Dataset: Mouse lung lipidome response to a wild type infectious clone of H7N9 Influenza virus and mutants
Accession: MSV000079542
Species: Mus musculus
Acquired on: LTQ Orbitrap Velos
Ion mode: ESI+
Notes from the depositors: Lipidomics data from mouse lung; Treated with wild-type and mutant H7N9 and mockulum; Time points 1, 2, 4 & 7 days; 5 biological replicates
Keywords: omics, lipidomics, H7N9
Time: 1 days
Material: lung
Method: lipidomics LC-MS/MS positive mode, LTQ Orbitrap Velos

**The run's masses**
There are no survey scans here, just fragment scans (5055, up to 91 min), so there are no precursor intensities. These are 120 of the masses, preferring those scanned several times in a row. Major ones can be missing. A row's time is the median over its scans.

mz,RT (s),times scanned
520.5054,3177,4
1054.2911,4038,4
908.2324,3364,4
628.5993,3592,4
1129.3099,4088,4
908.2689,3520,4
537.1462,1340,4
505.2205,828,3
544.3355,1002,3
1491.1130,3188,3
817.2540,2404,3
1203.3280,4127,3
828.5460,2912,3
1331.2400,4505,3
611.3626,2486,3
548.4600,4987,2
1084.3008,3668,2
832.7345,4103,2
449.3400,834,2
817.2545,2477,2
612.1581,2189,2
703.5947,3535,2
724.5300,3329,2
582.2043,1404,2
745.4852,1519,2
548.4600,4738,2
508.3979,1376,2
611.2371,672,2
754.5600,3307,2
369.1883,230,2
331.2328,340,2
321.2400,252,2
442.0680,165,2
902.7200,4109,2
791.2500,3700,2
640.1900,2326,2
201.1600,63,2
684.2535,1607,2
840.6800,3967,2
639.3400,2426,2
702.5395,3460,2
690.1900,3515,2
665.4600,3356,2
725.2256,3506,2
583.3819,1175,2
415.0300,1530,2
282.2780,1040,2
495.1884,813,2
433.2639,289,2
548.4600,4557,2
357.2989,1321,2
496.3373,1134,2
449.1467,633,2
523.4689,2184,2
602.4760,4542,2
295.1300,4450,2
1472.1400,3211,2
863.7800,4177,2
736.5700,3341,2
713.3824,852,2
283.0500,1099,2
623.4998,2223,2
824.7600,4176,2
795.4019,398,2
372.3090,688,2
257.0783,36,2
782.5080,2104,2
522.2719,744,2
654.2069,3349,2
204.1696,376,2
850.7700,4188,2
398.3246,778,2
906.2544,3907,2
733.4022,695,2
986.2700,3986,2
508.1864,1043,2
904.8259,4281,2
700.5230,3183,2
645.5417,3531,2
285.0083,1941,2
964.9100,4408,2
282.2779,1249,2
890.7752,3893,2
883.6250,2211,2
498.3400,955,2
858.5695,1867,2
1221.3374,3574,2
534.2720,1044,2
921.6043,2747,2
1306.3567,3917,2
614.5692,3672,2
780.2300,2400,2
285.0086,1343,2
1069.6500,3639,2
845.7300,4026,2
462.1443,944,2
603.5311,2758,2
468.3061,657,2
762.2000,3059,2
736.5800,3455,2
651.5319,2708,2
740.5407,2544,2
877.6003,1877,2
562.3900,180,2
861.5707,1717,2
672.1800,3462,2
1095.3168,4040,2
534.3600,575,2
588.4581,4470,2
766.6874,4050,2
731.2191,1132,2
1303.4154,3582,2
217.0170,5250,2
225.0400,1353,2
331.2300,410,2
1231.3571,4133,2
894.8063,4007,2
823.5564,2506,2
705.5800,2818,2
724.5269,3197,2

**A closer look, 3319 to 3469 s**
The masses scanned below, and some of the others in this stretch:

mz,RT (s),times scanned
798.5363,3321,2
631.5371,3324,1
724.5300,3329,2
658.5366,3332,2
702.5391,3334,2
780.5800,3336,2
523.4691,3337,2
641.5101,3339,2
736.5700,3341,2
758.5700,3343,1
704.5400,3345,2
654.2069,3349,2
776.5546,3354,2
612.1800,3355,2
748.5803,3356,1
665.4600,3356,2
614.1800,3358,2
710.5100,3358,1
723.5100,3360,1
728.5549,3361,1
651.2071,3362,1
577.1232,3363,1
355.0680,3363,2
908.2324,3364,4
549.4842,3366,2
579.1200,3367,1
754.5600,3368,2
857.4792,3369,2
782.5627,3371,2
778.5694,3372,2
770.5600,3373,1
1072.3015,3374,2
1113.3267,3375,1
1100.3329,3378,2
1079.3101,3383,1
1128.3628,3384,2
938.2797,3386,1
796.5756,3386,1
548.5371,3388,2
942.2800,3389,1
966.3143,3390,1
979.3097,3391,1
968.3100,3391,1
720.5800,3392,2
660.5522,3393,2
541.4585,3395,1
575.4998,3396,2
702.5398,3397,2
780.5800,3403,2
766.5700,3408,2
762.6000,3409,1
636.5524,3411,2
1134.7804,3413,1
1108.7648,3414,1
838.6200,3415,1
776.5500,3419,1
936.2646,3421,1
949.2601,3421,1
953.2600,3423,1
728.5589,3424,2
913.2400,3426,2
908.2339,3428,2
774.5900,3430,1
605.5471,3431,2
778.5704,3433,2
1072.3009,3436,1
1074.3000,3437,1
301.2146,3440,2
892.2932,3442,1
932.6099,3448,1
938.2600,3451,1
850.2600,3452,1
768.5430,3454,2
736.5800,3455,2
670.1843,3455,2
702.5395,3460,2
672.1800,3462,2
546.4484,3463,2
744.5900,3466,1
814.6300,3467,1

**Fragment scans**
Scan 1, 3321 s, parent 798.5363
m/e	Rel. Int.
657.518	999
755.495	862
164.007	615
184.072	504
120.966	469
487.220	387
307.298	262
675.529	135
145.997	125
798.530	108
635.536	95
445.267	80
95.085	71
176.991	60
Composition C45H78NNaO7P+; not identified further. Estimated probability 0.92.
Peaks:
  798.530 C45H78NNaO7P+ (precursor)
  755.495 C43H73NaO7P+
  657.518 C43H70NaO3+
  487.220 C25H37NaO6P+
  445.267 C21H43NaO6P+
  307.298 C21H39O+
  176.991 C3H7NaO5P+
  164.007 C2H8NNaO4P+
  145.997 C2H6NNaO3P+
  95.085 C7H11+

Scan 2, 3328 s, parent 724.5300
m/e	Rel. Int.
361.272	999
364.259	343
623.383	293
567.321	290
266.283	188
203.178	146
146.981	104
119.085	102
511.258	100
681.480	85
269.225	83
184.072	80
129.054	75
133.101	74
Low-mass fragments fit 133.101 C10H13+, 119.085 C9H11+. Tentative formulas, best first: C39H75NNaO9+ 0.12.

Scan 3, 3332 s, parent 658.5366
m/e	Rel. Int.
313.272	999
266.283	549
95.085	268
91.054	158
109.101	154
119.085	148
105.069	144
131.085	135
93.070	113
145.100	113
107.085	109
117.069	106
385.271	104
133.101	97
Composition C41H72NO5+; not identified further. Estimated probability 1.00. Likely class: Glycerolipids.
Peaks:
  385.271 C25H37O3+
  313.272 C19H37O3+
  266.283 C18H36N+
  145.100 C11H13+
  133.101 C10H13+
  131.085 C10H11+
  119.085 C9H11+
  117.069 C9H9+
  109.101 C8H13+
  107.085 C8H11+
  105.069 C8H9+
  95.085 C7H11+
  93.070 C7H9+
  91.054 C7H7+

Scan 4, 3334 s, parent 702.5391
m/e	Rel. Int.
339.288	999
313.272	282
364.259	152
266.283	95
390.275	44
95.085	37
Likely formula C39H76NO7P ([M+H]+, ion C39H77NO7P+). Estimated probability 0.98. Likely class: Glycerophospholipids.
Peaks:
  390.275 C20H41NO4P+
  364.259 C18H39NO4P+
  339.288 C21H39O3+
  313.272 C19H37O3+
  266.283 C18H36N+

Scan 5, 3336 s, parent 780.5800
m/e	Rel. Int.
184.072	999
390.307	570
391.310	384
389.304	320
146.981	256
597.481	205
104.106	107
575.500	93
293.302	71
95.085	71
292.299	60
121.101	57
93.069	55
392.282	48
Low-mass fragments fit 121.101 C9H13+, 104.106 C5H14NO+, 95.085 C7H11+, 93.069 C7H9+.

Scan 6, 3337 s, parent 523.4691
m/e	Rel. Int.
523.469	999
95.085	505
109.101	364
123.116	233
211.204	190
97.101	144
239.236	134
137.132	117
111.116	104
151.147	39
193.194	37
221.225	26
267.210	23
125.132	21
Composition C33H63O4+; not identified further. Estimated probability 0.96. Likely class: Glycerolipids.
Peaks:
  523.469 C33H63O4+ (precursor)
  267.210 C20H27+
  239.236 C16H31O+
  221.225 C16H29+
  211.204 C14H27O+
  193.194 C14H25+
  151.147 C11H19+
  137.132 C10H17+
  125.132 C9H17+
  123.116 C9H15+
  111.116 C8H15+
  109.101 C8H13+
  97.101 C7H13+
  95.085 C7H11+

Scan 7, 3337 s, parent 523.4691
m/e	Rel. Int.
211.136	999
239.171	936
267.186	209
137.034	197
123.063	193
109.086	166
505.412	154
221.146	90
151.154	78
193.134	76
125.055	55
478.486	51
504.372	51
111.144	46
Composition C33H63O4+; not identified further. A better scan would help confirm this. Some main peaks are unassigned, so the spectrum may be mixed.

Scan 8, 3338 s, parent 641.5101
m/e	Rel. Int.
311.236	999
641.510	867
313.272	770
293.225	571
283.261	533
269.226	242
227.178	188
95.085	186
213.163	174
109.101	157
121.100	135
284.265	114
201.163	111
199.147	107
Ion formula probably C41H69O5+.
Peaks:
  641.510 C41H69O5+ (precursor)
  313.272 C19H37O3+
  311.236 C22H31O+
  293.225 C22H29+
  283.261 C18H35O2+
  269.226 C20H29+
  227.178 C17H23+
  213.163 C16H21+
  201.163 C15H21+
  199.147 C15H19+
  121.100 C9H13+
  109.101 C8H13+
  95.085 C7H11+

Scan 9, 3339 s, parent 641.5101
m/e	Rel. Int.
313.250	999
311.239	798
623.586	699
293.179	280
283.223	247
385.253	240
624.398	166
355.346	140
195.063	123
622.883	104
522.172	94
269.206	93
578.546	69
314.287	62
Composition C41H69O5+; not identified further. A better scan would help confirm this.

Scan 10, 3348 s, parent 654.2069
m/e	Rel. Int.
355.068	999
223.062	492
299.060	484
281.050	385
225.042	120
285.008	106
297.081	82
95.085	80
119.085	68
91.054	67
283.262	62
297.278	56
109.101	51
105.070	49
Low-mass fragments fit 119.085 C9H11+, 109.101 C8H13+, 95.085 C7H11+, 91.054 C7H7+.

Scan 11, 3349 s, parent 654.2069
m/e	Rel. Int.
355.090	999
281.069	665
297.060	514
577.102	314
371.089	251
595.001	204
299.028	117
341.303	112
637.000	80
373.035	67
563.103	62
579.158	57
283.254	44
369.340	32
Likely siloxane background ion. A better scan would help confirm this. Estimated probability 0.93.

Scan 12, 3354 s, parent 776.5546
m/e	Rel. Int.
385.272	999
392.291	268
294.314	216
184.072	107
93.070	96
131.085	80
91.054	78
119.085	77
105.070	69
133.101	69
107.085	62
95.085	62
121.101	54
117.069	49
Composition C45H79NO7P+; not identified further. Estimated probability 1.00.
Peaks:
  392.291 C20H43NO4P+
  385.272 C25H37O3+
  294.314 C20H40N+
  184.072 C5H15NO4P+
  133.101 C10H13+
  131.085 C10H11+
  121.101 C9H13+
  119.085 C9H11+
  117.069 C9H9+
  107.085 C8H11+
  105.070 C8H9+
  95.085 C7H11+
  93.070 C7H9+
  91.054 C7H7+

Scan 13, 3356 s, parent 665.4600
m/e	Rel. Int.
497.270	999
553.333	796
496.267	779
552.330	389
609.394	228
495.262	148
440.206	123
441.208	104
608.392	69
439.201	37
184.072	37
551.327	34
Tentative formulas, best first: C38H65O9+ 0.43.

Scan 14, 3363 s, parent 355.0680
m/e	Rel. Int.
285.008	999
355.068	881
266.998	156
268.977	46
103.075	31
Likely siloxane background ion. Estimated probability 0.95.

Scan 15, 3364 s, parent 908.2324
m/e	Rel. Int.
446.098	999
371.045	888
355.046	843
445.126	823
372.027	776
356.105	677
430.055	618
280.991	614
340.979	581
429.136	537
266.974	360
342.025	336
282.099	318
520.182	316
Likely siloxane background ion. A better scan would help confirm this. Estimated probability 0.93.

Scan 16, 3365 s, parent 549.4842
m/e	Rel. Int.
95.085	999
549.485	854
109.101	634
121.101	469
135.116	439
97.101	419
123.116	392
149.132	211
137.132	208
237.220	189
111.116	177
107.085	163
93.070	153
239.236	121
Likely formula C35H66O5 ([M+H-H2O]+, ion C35H65O4+). Estimated probability 0.92. Likely class: Glycerolipids.
Peaks:
  549.485 C35H65O4+ (precursor)
  239.236 C16H31O+
  237.220 C16H29O+
  149.132 C11H17+
  137.132 C10H17+
  135.116 C10H15+
  123.116 C9H15+
  121.101 C9H13+
  111.116 C8H15+
  109.101 C8H13+
  107.085 C8H11+
  97.101 C7H13+
  95.085 C7H11+
  93.070 C7H9+

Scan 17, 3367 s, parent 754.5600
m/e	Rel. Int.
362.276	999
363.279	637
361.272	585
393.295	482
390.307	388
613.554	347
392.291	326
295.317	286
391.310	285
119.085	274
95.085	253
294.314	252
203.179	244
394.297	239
Low-mass fragments fit 119.085 C9H11+, 95.085 C7H11+.

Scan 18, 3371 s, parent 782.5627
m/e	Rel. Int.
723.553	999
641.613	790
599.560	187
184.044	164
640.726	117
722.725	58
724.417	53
Lipid PC 34:1 (C42H82NO8P, [M+Na]+); chains and positions are not fixed. A better scan would help confirm this. Estimated probability 0.90.

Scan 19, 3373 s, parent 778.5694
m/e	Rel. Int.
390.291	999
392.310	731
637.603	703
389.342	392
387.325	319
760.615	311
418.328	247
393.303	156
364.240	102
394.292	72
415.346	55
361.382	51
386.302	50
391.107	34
Ion formula probably C45H81NO7P+. A better scan would help confirm this. Estimated probability 0.71.
Peaks:
  418.328 C26H44NO3+
  394.292 C23H40NO4+
  393.303 C27H39NO+•
  389.342 C26H45O2+
  387.325 C26H43O2+
  361.382 C26H49+

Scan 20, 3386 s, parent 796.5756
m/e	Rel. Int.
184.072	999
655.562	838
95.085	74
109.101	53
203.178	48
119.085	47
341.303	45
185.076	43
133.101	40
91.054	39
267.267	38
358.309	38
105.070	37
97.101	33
Composition C45H83NO8P+; not identified further. Estimated probability 0.99. Likely class: Glycerophospholipids.
Peaks:
  655.562 C43H75O4+
  341.303 C21H41O3+
  203.178 C15H23+
  184.072 C5H15NO4P+
  133.101 C10H13+
  119.085 C9H11+
  109.101 C8H13+
  95.085 C7H11+

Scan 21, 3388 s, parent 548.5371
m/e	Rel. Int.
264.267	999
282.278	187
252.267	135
Likely formula C36H71NO3 ([M+H-H2O]+, ion C36H70NO2+). Estimated probability 0.99. Likely class: Sphingolipids.
Peaks:
  282.278 C18H36NO+
  264.267 C18H34N+
  252.267 C17H34N+

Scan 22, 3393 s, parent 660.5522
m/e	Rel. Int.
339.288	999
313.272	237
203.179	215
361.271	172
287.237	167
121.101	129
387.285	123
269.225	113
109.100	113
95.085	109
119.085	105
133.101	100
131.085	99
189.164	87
Ion formula probably C41H74NO5+.
Peaks:
  361.271 C23H37O3+
  339.288 C21H39O3+
  313.272 C19H37O3+
  287.237 C20H31O+
  269.225 C20H29+
  203.179 C15H23+
  189.164 C14H21+
  133.101 C10H13+
  131.085 C10H11+
  121.101 C9H13+
  119.085 C9H11+
  109.100 C8H13+
  95.085 C7H11+

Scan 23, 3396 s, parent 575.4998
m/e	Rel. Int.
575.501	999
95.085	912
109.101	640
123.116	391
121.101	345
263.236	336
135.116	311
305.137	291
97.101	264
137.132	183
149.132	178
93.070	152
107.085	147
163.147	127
Likely formula C37H68O5 ([M+H-H2O]+, ion C37H67O4+). Estimated probability 0.94. Likely class: Glycerolipids.
Peaks:
  575.501 C37H67O4+ (precursor)
  263.236 C18H31O+
  163.147 C12H19+
  149.132 C11H17+
  137.132 C10H17+
  135.116 C10H15+
  123.116 C9H15+
  121.101 C9H13+
  109.101 C8H13+
  107.085 C8H11+
  97.101 C7H13+
  95.085 C7H11+
  93.070 C7H9+

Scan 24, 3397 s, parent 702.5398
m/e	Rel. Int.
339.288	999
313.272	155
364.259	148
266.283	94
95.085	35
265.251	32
Likely formula C39H76NO7P ([M+H]+, ion C39H77NO7P+). Estimated probability 0.99. Likely class: Glycerophospholipids.
Peaks:
  364.259 C18H39NO4P+
  339.288 C21H39O3+
  313.272 C19H37O3+
  266.283 C18H36N+

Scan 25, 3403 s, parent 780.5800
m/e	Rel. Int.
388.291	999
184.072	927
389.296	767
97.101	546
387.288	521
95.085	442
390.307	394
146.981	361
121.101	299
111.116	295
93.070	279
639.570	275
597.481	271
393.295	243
Low-mass fragments fit 121.101 C9H13+, 111.116 C8H15+, 97.101 C7H13+, 95.085 C7H11+, 93.070 C7H9+.

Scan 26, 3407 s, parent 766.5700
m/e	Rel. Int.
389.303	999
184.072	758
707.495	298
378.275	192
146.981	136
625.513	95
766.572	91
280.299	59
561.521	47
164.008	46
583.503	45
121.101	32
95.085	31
Composition C44H81NO7P+; not identified further. Estimated probability 0.99. Likely class: Glycerophospholipids.
Peaks:
  766.572 C44H81NO7P+ (precursor)
  707.495 C41H72O7P+
  625.513 C34H74O7P+
  583.503 C39H67O3+
  561.521 C37H69O3+
  389.303 C25H41O3+
  378.275 C19H41NO4P+
  280.299 C19H38N+
  184.072 C5H15NO4P+

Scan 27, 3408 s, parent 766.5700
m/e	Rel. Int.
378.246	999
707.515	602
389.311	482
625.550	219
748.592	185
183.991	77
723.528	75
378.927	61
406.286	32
Ion formula probably C44H81NO7P+.

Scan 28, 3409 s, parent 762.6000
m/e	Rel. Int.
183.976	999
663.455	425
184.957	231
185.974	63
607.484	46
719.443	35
Ion formula probably C42H85NO8P+. A better scan would help confirm this. Estimated probability 0.57.

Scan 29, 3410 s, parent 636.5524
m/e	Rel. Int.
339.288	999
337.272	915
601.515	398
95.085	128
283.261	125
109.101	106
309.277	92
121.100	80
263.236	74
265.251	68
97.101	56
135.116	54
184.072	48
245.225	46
Fragments are those of a diacylglycerol. Mass fits DG 18:1_18:2, C39H70O5, as [M+NH4]+.
Peaks:
  601.515 C39H69O4+
  339.288 C21H39O3+
  337.272 C21H37O3+
  309.277 C20H37O2+
  283.261 C18H35O2+
  265.251 C18H33O+
  263.236 C18H31O+
  245.225 C18H29+
  135.116 C10H15+
  121.100 C9H13+
  109.101 C8H13+
  97.101 C7H13+
  95.085 C7H11+

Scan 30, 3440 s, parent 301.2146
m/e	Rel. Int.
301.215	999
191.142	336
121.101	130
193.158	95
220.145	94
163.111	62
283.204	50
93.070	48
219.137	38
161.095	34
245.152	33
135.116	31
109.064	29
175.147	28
Composition C20H29O2+; not identified further. Estimated probability 0.99.
Peaks:
  301.215 C20H29O2+ (precursor)
  283.204 C20H27O+
  245.152 C16H21O2+
  220.145 C14H20O2+•
  219.137 C14H19O2+
  193.158 C13H21O+
  191.142 C13H19O+
  175.147 C13H19+
  163.111 C11H15O+
  161.095 C11H13O+
  135.116 C10H15+
  121.101 C9H13+
  109.064 C7H9O+
  93.070 C7H9+

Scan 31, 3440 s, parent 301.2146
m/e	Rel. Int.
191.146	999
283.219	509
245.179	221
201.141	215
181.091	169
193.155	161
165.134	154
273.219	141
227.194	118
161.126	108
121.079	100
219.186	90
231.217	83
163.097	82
Composition C20H29O2+; not identified further. A better scan would help confirm this. Some main peaks are unassigned, so the spectrum may be mixed.

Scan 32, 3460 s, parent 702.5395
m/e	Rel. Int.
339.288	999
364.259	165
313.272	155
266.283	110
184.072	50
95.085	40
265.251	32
Likely formula C39H76NO7P ([M+H]+, ion C39H77NO7P+). Estimated probability 0.98. Likely class: Glycerophospholipids.
Peaks:
  364.259 C18H39NO4P+
  339.288 C21H39O3+
  313.272 C19H37O3+
  266.283 C18H36N+
  184.072 C5H15NO4P+

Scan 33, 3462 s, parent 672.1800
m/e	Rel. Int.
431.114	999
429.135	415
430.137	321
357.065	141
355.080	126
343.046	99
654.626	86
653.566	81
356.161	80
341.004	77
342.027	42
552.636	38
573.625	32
Likely siloxane background ion. A better scan would help confirm this. Estimated probability 0.93.

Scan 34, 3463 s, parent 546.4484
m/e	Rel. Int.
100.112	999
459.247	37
Composition C34H60NO4+; not identified further. Estimated probability 0.92.
Peaks:
  100.112 C6H14N+

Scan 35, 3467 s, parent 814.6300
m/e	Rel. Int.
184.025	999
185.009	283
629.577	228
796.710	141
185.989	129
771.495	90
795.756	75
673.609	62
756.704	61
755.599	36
Ion formula probably C46H89NO8P+. A better scan would help confirm this.

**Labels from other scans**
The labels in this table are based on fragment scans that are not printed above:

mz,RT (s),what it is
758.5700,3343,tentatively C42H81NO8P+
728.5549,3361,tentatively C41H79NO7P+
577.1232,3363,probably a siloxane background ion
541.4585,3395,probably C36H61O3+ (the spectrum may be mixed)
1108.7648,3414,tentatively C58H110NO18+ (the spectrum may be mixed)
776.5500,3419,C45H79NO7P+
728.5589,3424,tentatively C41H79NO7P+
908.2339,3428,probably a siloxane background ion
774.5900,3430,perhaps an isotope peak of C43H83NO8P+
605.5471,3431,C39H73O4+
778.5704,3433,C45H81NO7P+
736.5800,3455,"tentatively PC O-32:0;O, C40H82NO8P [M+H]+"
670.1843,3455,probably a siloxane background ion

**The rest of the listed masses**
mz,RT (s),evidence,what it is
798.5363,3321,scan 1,C45H78NNaO7P+
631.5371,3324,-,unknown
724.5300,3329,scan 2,unknown
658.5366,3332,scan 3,C41H72NO5+
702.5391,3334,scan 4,probably C39H76NO7P [M+H]+
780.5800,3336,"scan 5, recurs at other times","unknown (perhaps background, or a peak's tail)"
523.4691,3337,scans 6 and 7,C33H63O4+
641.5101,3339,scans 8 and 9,tentatively C41H69O5+
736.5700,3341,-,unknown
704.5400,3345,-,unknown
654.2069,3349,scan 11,probably a siloxane background ion
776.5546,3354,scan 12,C45H79NO7P+
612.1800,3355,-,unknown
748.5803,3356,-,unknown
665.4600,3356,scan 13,unknown
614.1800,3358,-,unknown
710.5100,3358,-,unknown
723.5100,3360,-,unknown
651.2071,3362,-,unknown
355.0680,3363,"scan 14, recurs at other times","probably a siloxane background ion (perhaps background, or a peak's tail)"
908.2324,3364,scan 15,probably a siloxane background ion
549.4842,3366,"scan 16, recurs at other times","probably C35H66O5 [M+H-H2O]+ (perhaps background, or a peak's tail)"
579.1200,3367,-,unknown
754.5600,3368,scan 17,unknown
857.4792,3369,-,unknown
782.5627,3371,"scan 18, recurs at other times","likely PC 34:1, C42H82NO8P [M+Na]+ (perhaps background, or a peak's tail)"
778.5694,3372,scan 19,tentatively C45H81NO7P+
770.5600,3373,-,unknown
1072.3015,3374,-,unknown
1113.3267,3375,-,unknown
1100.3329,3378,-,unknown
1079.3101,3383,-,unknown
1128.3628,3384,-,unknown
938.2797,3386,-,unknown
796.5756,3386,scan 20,C45H83NO8P+
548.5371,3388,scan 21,probably C36H71NO3 [M+H-H2O]+
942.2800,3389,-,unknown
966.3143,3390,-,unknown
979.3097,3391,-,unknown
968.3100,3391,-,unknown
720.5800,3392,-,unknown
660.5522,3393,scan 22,tentatively C41H74NO5+
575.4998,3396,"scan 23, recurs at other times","probably C37H68O5 [M+H-H2O]+ (perhaps background, or a peak's tail)"
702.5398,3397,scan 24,probably C39H76NO7P [M+H]+
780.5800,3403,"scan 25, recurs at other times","unknown (perhaps background, or a peak's tail)"
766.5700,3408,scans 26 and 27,C44H81NO7P+
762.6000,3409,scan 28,tentatively C42H85NO8P+
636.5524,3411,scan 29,"DG 18:1_18:2, C39H70O5 [M+NH4]+"
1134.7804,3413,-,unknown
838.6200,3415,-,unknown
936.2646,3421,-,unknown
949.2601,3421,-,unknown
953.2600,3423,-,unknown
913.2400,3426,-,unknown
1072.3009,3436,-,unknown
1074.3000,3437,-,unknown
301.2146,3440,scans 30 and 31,C20H29O2+
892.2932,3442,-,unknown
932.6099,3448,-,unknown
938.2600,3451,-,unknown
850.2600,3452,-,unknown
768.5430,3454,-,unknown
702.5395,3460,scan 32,probably C39H76NO7P [M+H]+
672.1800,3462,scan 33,probably a siloxane background ion
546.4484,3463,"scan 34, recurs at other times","C34H60NO4+ (perhaps background, or a peak's tail)"
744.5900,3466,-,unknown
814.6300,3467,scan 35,tentatively C46H89NO8P+